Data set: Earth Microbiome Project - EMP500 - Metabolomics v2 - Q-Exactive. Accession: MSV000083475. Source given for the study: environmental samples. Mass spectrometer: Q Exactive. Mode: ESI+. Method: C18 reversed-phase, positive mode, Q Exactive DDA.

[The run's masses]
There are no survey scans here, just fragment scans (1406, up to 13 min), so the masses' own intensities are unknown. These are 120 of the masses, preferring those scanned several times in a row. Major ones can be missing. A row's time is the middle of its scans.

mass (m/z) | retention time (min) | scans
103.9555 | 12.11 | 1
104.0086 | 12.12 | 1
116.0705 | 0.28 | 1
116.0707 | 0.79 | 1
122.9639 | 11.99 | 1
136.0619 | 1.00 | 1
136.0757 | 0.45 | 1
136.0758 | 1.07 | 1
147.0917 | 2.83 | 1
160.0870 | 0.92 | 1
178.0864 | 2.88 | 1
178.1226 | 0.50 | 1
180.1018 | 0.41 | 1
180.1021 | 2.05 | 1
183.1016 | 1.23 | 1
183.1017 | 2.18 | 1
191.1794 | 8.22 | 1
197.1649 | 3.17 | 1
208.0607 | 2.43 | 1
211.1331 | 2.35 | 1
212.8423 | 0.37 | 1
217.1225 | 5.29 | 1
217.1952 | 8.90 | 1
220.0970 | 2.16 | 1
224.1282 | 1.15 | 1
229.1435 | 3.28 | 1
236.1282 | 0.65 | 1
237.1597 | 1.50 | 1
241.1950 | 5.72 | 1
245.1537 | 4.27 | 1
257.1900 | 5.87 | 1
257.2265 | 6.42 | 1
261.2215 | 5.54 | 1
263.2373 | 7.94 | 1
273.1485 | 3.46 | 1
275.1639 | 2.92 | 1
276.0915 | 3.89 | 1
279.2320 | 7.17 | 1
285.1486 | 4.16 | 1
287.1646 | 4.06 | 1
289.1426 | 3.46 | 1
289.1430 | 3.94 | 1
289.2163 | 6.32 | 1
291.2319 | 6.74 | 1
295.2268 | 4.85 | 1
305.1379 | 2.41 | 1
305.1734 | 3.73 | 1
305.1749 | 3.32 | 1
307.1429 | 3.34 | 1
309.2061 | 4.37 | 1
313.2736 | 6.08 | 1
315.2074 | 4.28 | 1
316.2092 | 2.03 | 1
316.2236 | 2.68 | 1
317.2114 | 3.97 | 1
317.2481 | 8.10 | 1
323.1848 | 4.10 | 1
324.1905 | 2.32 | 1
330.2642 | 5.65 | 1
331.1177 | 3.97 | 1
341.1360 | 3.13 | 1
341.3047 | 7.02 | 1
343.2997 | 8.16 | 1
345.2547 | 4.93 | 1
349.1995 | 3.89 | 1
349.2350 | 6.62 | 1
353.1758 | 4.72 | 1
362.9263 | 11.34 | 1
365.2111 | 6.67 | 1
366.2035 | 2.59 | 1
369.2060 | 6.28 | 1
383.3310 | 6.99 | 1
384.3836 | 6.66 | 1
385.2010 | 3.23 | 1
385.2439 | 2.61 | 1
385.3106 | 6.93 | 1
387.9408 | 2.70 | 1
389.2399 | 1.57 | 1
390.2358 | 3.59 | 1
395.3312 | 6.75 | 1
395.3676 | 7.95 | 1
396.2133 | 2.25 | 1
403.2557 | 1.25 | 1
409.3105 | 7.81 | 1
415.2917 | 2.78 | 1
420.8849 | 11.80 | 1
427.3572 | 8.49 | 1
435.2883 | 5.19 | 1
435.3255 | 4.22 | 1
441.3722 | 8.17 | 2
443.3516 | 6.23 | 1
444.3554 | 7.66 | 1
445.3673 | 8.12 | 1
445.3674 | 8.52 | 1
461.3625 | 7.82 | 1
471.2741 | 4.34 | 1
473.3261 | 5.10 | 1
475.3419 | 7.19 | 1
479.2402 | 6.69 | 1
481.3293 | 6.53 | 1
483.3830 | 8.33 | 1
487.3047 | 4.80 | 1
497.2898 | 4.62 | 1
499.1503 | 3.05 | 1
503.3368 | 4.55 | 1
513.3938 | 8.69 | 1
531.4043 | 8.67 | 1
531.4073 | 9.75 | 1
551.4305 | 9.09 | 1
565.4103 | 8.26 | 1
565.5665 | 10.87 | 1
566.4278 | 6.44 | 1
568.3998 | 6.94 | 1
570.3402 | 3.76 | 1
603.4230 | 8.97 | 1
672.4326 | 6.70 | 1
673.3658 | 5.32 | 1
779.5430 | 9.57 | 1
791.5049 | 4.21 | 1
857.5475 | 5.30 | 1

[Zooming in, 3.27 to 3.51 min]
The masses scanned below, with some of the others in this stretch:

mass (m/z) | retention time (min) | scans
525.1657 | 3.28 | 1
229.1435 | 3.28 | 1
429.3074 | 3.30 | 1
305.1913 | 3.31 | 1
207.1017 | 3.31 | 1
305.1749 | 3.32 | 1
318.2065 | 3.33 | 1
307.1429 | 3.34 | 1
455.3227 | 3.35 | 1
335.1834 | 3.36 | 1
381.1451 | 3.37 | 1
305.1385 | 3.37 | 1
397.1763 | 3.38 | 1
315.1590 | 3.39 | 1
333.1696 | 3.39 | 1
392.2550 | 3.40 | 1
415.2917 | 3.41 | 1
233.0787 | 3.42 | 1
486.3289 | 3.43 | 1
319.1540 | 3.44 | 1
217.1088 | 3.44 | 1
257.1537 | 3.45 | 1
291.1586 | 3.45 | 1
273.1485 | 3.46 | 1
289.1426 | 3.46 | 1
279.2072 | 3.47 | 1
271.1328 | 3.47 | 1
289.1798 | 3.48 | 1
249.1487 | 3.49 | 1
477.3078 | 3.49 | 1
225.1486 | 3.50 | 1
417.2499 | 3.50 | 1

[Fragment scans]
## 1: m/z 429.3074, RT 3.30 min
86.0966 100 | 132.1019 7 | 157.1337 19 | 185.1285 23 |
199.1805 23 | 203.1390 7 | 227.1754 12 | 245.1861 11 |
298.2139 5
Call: C21H41N4O5+; most likely C21H40N4O5 as [M+H]+. No structure assigned.
Assigned peaks: 245.1861 C12H25N2O3+; 227.1754 C12H23N2O2+; 203.1390 C9H19N2O3+; 199.1805 C11H23N2O+; 185.1285 C9H17N2O2+; 157.1337 C8H17N2O+; 132.1019 C6H14NO2+; 86.0966 C5H12N+

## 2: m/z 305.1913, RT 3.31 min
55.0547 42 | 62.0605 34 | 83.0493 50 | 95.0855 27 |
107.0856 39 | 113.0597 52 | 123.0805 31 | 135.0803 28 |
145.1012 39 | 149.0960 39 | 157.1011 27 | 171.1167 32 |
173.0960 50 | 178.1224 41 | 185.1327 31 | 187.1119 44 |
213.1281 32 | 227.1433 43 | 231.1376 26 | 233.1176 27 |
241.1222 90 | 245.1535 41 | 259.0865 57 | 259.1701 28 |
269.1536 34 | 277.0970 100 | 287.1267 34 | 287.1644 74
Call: Losses from the precursor: C6H6 to 227.1433. Fragments with one fitting formula: 171.1167 C13H15+, 157.1011 C12H13+, 149.0960 C10H13O+, 135.0803 C9H11O+, 123.0805 C8H11O+, 107.0856 C8H11+, 95.0855 C7H11+, 83.0493 C5H7O+, 62.0605 C2H8NO+, 55.0547 C4H7+.

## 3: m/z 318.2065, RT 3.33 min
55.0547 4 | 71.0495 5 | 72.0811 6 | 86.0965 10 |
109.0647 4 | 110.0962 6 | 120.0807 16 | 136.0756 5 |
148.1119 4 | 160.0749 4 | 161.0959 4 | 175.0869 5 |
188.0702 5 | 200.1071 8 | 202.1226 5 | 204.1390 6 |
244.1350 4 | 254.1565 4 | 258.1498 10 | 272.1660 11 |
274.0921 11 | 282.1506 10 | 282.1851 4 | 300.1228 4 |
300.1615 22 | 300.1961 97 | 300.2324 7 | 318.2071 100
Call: Composition C19H28NO3+; not identified further.
Assigned peaks: 318.2071 precursor; 300.1961 C19H26NO2+ (H2O lost); 282.1851 C19H24NO+ (2 H2O lost); 258.1498 C16H20NO2+ (C3H8O lost); 204.1390 C13H18NO+; 202.1226 C13H16NO+; 200.1071 C13H14NO+; 188.0702 C11H10NO2+; 161.0959 C11H13O+; 160.0749 C10H10NO+; 148.1119 C10H14N+; 136.0756 C8H10NO+; 120.0807 C8H10N+; 110.0962 C7H12N+; 109.0647 C7H9O+; 86.0965 C5H12N+; 72.0811 C4H10N+; 71.0495 C4H7O+; 55.0547 C4H7+

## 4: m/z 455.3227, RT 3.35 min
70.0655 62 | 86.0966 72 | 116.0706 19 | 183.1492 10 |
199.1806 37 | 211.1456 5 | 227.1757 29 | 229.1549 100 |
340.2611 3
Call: C23H43N4O5+; most likely C23H42N4O5 as [M+H]+. No structure assigned.
Assigned peaks: 229.1549 C11H21N2O3+; 227.1757 C12H23N2O2+; 199.1806 C11H23N2O+; 183.1492 C10H19N2O+; 116.0706 C5H10NO2+; 86.0966 C5H12N+; 70.0655 C4H8N+

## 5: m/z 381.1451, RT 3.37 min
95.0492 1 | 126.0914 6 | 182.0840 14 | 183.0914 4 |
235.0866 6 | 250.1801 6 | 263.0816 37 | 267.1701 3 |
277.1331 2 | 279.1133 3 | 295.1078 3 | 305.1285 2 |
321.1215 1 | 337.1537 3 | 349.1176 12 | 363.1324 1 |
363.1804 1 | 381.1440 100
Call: C21H21N2O5+; most likely C21H20N2O5 as [M+H]+. No structure assigned.
Assigned peaks: 381.1440 precursor; 349.1176 C20H17N2O4+ (CH4O lost); 337.1537 C20H21N2O3+ (CO2 lost); 305.1285 C19H17N2O2+ (C2H4O3 lost); 295.1078 C17H15N2O3+ (C4H6O2 lost); 279.1133 C17H15N2O2+; 277.1331 C18H17N2O+; 263.0816 C16H11N2O2+; 235.0866 C15H11N2O+; 183.0914 C12H11N2+; 182.0840 C12H10N2+•; 126.0914 C7H12NO+
Candidates for C21H20N2O5 [M+H]+, with the chance of each: 0.14 COC(=O)C1=COC(C)C(C(=O)O)C1Cc1nccc2c1[nH]c1ccccc12 (in silico); 0.86 not listed

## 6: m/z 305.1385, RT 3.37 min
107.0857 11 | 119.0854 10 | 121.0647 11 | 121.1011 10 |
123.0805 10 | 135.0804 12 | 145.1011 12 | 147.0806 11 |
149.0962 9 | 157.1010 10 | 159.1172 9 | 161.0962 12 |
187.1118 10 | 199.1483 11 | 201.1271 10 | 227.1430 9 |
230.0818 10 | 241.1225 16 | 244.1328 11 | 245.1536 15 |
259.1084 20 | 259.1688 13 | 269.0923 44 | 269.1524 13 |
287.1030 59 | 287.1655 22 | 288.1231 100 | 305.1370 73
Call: Best ion formula, uncertain: C17H21O5+. Much of the strong signal is not assigned to this ion.

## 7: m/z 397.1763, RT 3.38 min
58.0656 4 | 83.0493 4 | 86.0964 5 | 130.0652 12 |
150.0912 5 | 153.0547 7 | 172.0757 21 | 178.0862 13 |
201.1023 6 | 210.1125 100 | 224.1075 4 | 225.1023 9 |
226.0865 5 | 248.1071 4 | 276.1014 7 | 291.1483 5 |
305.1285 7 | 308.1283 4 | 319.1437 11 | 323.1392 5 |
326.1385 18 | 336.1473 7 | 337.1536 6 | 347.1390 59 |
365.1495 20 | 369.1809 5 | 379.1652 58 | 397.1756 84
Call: C22H25N2O5+; most likely C22H24N2O5 as [M+H]+. No structure assigned.
Assigned peaks: 397.1756 precursor; 379.1652 C22H23N2O4+ (H2O lost); 369.1809 C21H25N2O4+ (CO lost); 365.1495 C21H21N2O4+ (CH4O lost); 347.1390 C21H19N2O3+; 326.1385 C19H20NO4+ (C3H5NO lost); 323.1392 C19H19N2O3+ (C3H6O2 lost); 319.1437 C20H19N2O2+ (C2H6O3 lost); 308.1283 C19H18NO3+ (C3H7NO2 lost); 305.1285 C19H17N2O2+ (C3H8O3 lost); 291.1483 C19H19N2O+; 276.1014 C18H14NO2+; 248.1071 C17H14NO+; 226.0865 C14H12NO2+; 225.1023 C14H13N2O+; 224.1075 C15H14NO+; 210.1125 C11H16NO3+; 201.1023 C12H13N2O+; 178.0862 C10H12NO2+; 172.0757 C11H10NO+; 153.0547 C8H9O3+; 150.0912 C9H12NO+; 130.0652 C9H8N+; 86.0964 C5H12N+; 83.0493 C5H7O+; 58.0656 C3H8N+

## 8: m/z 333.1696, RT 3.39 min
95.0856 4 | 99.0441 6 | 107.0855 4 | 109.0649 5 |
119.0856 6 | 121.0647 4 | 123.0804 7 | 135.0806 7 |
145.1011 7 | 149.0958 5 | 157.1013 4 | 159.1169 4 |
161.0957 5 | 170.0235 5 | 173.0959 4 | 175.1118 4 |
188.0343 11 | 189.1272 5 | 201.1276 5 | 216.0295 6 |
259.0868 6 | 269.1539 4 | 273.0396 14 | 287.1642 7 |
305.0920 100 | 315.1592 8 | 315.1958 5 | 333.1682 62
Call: Best ion formula, uncertain: C19H25O5+.

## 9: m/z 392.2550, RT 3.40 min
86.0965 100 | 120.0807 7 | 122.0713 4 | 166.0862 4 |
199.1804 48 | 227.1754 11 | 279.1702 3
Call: Tentatively Leu-Leu-Phe, CC(C)CC(N)C(=O)NC(CC(C)C)C(=O)NC(Cc1ccccc1)C(=O)O or a related isomer (C21H33N3O4, [M+H]+).
Assigned peaks: 227.1754 C12H23N2O2+; 199.1804 C11H23N2O+; 122.0713 C6H8N3+; 120.0807 C8H10N+; 86.0965 C5H12N+
Candidates for C21H33N3O4 [M+H]+, with the chance of each: 0.21 Leu-Leu-Phe, CC(C)CC(N)C(=O)NC(CC(C)C)C(=O)NC(Cc1ccccc1)C(=O)O; 0.05 Ile-Leu-Phe, CCC(C)C(N)C(=O)NC(CC(C)C)C(=O)NC(Cc1ccccc1)C(=O)O; 0.05 Leu-Ile-Phe, CCC(C)C(NC(=O)C(N)CC(C)C)C(=O)NC(Cc1ccccc1)C(=O)O; 0.04 Ile-Ile-Phe, CCC(C)C(N)C(=O)NC(C(=O)NC(Cc1ccccc1)C(=O)O)C(C)CC; 0.65 not listed

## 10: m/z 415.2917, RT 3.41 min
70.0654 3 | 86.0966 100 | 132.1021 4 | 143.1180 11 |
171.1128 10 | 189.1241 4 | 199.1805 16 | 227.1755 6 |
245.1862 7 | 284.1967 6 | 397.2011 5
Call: C20H39N4O5+; most likely C20H38N4O5 as [M+H]+. No structure assigned. Class: Polypeptides.
Assigned peaks: 284.1967 C14H26N3O3+; 245.1862 C12H25N2O3+; 227.1755 C12H23N2O2+; 199.1805 C11H23N2O+; 171.1128 C8H15N2O2+; 143.1180 C7H15N2O+; 132.1021 C6H14NO2+; 86.0966 C5H12N+

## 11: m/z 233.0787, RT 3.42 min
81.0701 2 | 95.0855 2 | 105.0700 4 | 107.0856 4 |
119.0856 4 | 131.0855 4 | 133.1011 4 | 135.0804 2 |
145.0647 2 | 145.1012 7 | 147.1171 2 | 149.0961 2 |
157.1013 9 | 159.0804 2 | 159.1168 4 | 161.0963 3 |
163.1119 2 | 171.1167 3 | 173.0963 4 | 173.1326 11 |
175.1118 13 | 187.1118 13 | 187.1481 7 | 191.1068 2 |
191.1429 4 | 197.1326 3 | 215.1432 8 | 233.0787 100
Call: Best ion formula, uncertain: C11H14NaO4+.

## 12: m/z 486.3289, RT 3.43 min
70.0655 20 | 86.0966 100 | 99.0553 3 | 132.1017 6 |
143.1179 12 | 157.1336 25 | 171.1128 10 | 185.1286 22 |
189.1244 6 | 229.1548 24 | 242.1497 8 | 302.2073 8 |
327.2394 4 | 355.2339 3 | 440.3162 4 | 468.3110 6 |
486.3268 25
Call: C23H44N5O6+; most likely C23H43N5O6 as [M+H]+. No structure assigned.
Assigned peaks: 486.3268 precursor; 327.2394 C16H31N4O3+; 302.2073 C14H28N3O4+; 242.1497 C11H20N3O3+; 229.1548 C11H21N2O3+; 189.1244 C8H17N2O3+; 185.1286 C9H17N2O2+; 171.1128 C8H15N2O2+; 157.1336 C8H17N2O+; 143.1179 C7H15N2O+; 132.1017 C6H14NO2+; 86.0966 C5H12N+; 70.0655 C4H8N+

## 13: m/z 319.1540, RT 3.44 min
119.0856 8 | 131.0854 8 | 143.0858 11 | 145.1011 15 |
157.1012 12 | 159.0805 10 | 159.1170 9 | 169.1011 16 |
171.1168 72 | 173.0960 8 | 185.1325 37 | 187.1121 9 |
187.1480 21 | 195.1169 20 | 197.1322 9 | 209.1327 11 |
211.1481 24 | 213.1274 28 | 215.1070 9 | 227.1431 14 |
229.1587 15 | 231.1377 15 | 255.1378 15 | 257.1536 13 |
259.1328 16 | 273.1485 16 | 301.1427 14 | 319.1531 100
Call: C18H23O5+; most likely C18H22O5 as [M+H]+. No structure assigned.
Assigned peaks: 319.1531 precursor; 301.1427 C18H21O4+ (H2O lost); 273.1485 C17H21O3+ (CH2O2 lost); 259.1328 C16H19O3+ (C2H4O2 lost); 257.1536 C17H21O2+ (CH2O3 lost); 255.1378 C17H19O2+ (CH2O2 + H2O lost); 231.1377 C15H19O2+ (C3H4O3 lost); 229.1587 C16H21O+ (C2H2O4 lost); 227.1431 C16H19O+ (C2H4O4 lost); 215.1070 C14H15O2+; 213.1274 C15H17O+; 211.1481 C16H19+; 209.1327 C16H17+; 197.1322 C15H17+; 195.1169 C15H15+; 187.1480 C14H19+; 187.1121 C13H15O+; 185.1325 C14H17+; 173.0960 C12H13O+; 171.1168 C13H15+; 169.1011 C13H13+; 159.0805 C11H11O+; 157.1012 C12H13+; 143.0858 C11H11+; 131.0854 C10H11+; 119.0856 C9H11+

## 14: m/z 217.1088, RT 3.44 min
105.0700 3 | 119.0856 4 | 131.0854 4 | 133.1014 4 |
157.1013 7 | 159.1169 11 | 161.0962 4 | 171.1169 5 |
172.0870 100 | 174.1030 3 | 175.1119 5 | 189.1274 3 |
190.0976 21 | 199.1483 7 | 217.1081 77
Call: C11H13N4O+; most likely C11H12N4O as [M+H]+. No structure assigned.
Assigned peaks: 217.1081 precursor; 190.0976 C10H12N3O+ (HCN lost); 172.0870 C10H10N3+ (CH3NO lost)

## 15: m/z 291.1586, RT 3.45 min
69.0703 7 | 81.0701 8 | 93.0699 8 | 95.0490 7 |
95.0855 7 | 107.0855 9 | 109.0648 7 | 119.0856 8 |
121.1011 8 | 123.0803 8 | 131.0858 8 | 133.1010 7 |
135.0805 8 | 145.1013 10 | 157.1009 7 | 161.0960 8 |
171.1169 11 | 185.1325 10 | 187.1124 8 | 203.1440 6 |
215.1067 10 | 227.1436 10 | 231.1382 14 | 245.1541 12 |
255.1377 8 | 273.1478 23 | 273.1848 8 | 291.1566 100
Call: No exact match. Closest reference: artemisinin, CC1CCC2C(C)C(=O)OC3OC4(C)CCC1C32OO4 ([M+H-H2O]+ 265.1434), shifted by +26.0157 (+C2H2). (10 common, 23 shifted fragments) That gives C17H23O4+. Treat the relationship as a lead only.
Assigned peaks: 291.1566 precursor; 273.1478 C17H21O3+ (H2O lost); 255.1377 C17H19O2+ (2 H2O lost); 245.1541 C16H21O2+ (CH2O2 lost); 231.1382 C15H19O2+ (C2H4O2 lost); 227.1436 C16H19O+ (CH2O2 + H2O lost); 215.1067 C14H15O2+ (C3H8O2 lost); 203.1440 C14H19O+ (C3H4O3 lost); 187.1124 C13H15O+; 185.1325 C14H17+; 171.1169 C13H15+; 161.0960 C11H13O+; 157.1009 C12H13+; 135.0805 C9H11O+; 131.0858 C10H11+; 123.0803 C8H11O+; 119.0856 C9H11+; 109.0648 C7H9O+; 107.0855 C8H11+; 95.0855 C7H11+; 95.0490 C6H7O+; 93.0699 C7H9+; 81.0701 C6H9+

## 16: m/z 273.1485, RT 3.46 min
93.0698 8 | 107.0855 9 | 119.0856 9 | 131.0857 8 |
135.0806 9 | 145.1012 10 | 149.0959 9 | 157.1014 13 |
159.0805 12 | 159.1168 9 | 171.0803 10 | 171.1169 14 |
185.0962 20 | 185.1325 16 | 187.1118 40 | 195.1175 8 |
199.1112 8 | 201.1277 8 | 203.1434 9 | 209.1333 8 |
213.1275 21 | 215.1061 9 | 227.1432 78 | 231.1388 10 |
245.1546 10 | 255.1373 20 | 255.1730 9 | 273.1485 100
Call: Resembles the [M+H-2H2O]+ spectrum of artemisinin (CC1CCC2C(C)C(=O)OC3OC4(C)CCC1C32OO4, m/z 247.1329); the precursor differs by +C2H2. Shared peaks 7, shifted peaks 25. Ion formula C17H21O3+. Treat the relationship as a lead only.
Assigned peaks: 273.1485 precursor; 255.1373 C17H19O2+ (H2O lost); 245.1546 C16H21O2+ (CO lost); 231.1388 C15H19O2+ (C2H2O lost); 227.1432 C16H19O+ (CH2O2 lost); 215.1061 C14H15O2+ (C3H6O lost); 213.1275 C15H17O+ (C2H4O2 lost); 209.1333 C16H17+ (CH2O2 + H2O lost); 203.1434 C14H19O+ (C3H2O2 lost); 201.1277 C14H17O+ (C3H4O2 lost); 199.1112 C14H15O+ (C3H6O2 lost); 187.1118 C13H15O+ (C4H6O2 lost); 185.1325 C14H17+ (C3H4O3 lost); 185.0962 C13H13O+ (C4H8O2 lost); 171.1169 C13H15+; 171.0803 C12H11O+; 159.0805 C11H11O+; 157.1014 C12H13+; 149.0959 C10H13O+; 135.0806 C9H11O+; 131.0857 C10H11+; 119.0856 C9H11+; 107.0855 C8H11+; 93.0698 C7H9+

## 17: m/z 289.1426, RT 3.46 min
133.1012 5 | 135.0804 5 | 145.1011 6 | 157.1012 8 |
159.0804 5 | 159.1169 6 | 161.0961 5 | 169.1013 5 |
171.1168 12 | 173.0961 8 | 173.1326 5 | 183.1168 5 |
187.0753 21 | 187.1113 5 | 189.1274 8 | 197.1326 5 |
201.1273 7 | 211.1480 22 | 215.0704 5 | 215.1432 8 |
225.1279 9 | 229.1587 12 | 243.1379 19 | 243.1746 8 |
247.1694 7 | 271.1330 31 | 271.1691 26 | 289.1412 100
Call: Losses from the precursor: H2O to 271.1330, CH2O2 to 243.1379, C2H2O3 to 215.1432, C5H8O4 to 157.1012. Fragments with one fitting formula: 171.1168 C13H15+, 169.1013 C13H13+, 157.1012 C12H13+, 135.0804 C9H11O+.

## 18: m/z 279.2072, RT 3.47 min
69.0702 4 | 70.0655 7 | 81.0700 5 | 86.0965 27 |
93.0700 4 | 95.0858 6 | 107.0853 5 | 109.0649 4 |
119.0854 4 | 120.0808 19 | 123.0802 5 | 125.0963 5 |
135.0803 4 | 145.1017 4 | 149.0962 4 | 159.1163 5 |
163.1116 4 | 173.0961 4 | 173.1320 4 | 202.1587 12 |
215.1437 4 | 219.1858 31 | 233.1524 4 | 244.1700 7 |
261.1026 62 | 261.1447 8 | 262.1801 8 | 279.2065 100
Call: Best ion formula, uncertain: C16H27N2O2+. This scan alone may not settle the call.
Assigned peaks: 279.2065 precursor; 262.1801 C16H24NO2+ (NH3 lost); 244.1700 C16H22NO+ (H2O + NH3 lost); 219.1858 C14H23N2+ (C2H4O2 lost); 215.1437 C15H19O+; 202.1587 C14H20N+ (C2H7NO2 lost); 163.1116 C11H15O+; 149.0962 C10H13O+; 135.0803 C9H11O+; 125.0963 C8H13O+; 123.0802 C8H11O+; 120.0808 C8H10N+; 119.0854 C9H11+; 109.0649 C7H9O+; 107.0853 C8H11+; 95.0858 C7H11+; 93.0700 C7H9+; 86.0965 C5H12N+; 81.0700 C6H9+; 70.0655 C4H8N+; 69.0702 C5H9+

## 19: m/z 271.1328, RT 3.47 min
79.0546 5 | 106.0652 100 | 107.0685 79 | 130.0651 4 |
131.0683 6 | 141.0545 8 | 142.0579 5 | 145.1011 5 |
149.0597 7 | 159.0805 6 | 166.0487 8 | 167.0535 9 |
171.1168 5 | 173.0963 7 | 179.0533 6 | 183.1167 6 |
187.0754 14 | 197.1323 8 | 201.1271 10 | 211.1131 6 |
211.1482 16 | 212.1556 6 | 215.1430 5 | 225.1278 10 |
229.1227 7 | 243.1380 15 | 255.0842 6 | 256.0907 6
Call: Best ion formula, uncertain: C17H19O3+.

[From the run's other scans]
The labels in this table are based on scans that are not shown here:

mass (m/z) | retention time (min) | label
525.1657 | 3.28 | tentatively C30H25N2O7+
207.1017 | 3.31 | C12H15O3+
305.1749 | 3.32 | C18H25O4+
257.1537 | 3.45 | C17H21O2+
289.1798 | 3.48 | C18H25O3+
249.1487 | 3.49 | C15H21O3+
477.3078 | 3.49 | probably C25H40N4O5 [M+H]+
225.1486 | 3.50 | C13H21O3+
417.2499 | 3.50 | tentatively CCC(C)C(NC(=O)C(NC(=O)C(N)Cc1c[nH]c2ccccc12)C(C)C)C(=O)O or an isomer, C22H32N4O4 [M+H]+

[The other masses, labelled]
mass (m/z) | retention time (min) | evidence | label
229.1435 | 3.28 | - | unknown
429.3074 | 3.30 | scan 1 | probably C21H40N4O5 [M+H]+
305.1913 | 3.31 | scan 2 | unknown
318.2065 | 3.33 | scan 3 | C19H28NO3+
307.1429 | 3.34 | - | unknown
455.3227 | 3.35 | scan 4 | probably C23H42N4O5 [M+H]+
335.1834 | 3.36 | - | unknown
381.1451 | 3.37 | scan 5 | probably C21H20N2O5 [M+H]+
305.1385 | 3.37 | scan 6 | tentatively C17H21O5+ (the spectrum may be mixed)
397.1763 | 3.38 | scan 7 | probably C22H24N2O5 [M+H]+
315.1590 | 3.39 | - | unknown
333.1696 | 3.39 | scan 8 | tentatively C19H25O5+
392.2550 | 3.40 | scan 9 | tentatively Leu-Leu-Phe or an isomer, C21H33N3O4 [M+H]+
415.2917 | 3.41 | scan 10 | probably C20H38N4O5 [M+H]+
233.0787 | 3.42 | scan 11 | tentatively C11H14NaO4+
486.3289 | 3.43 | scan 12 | probably C23H43N5O6 [M+H]+
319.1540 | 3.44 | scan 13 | probably C18H22O5 [M+H]+
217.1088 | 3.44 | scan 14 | probably C11H12N4O [M+H]+
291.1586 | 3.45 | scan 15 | C17H23O4+
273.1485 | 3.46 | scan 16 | C17H21O3+
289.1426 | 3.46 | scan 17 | unknown
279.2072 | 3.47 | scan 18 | tentatively C16H27N2O2+
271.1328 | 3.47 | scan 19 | tentatively C17H19O3+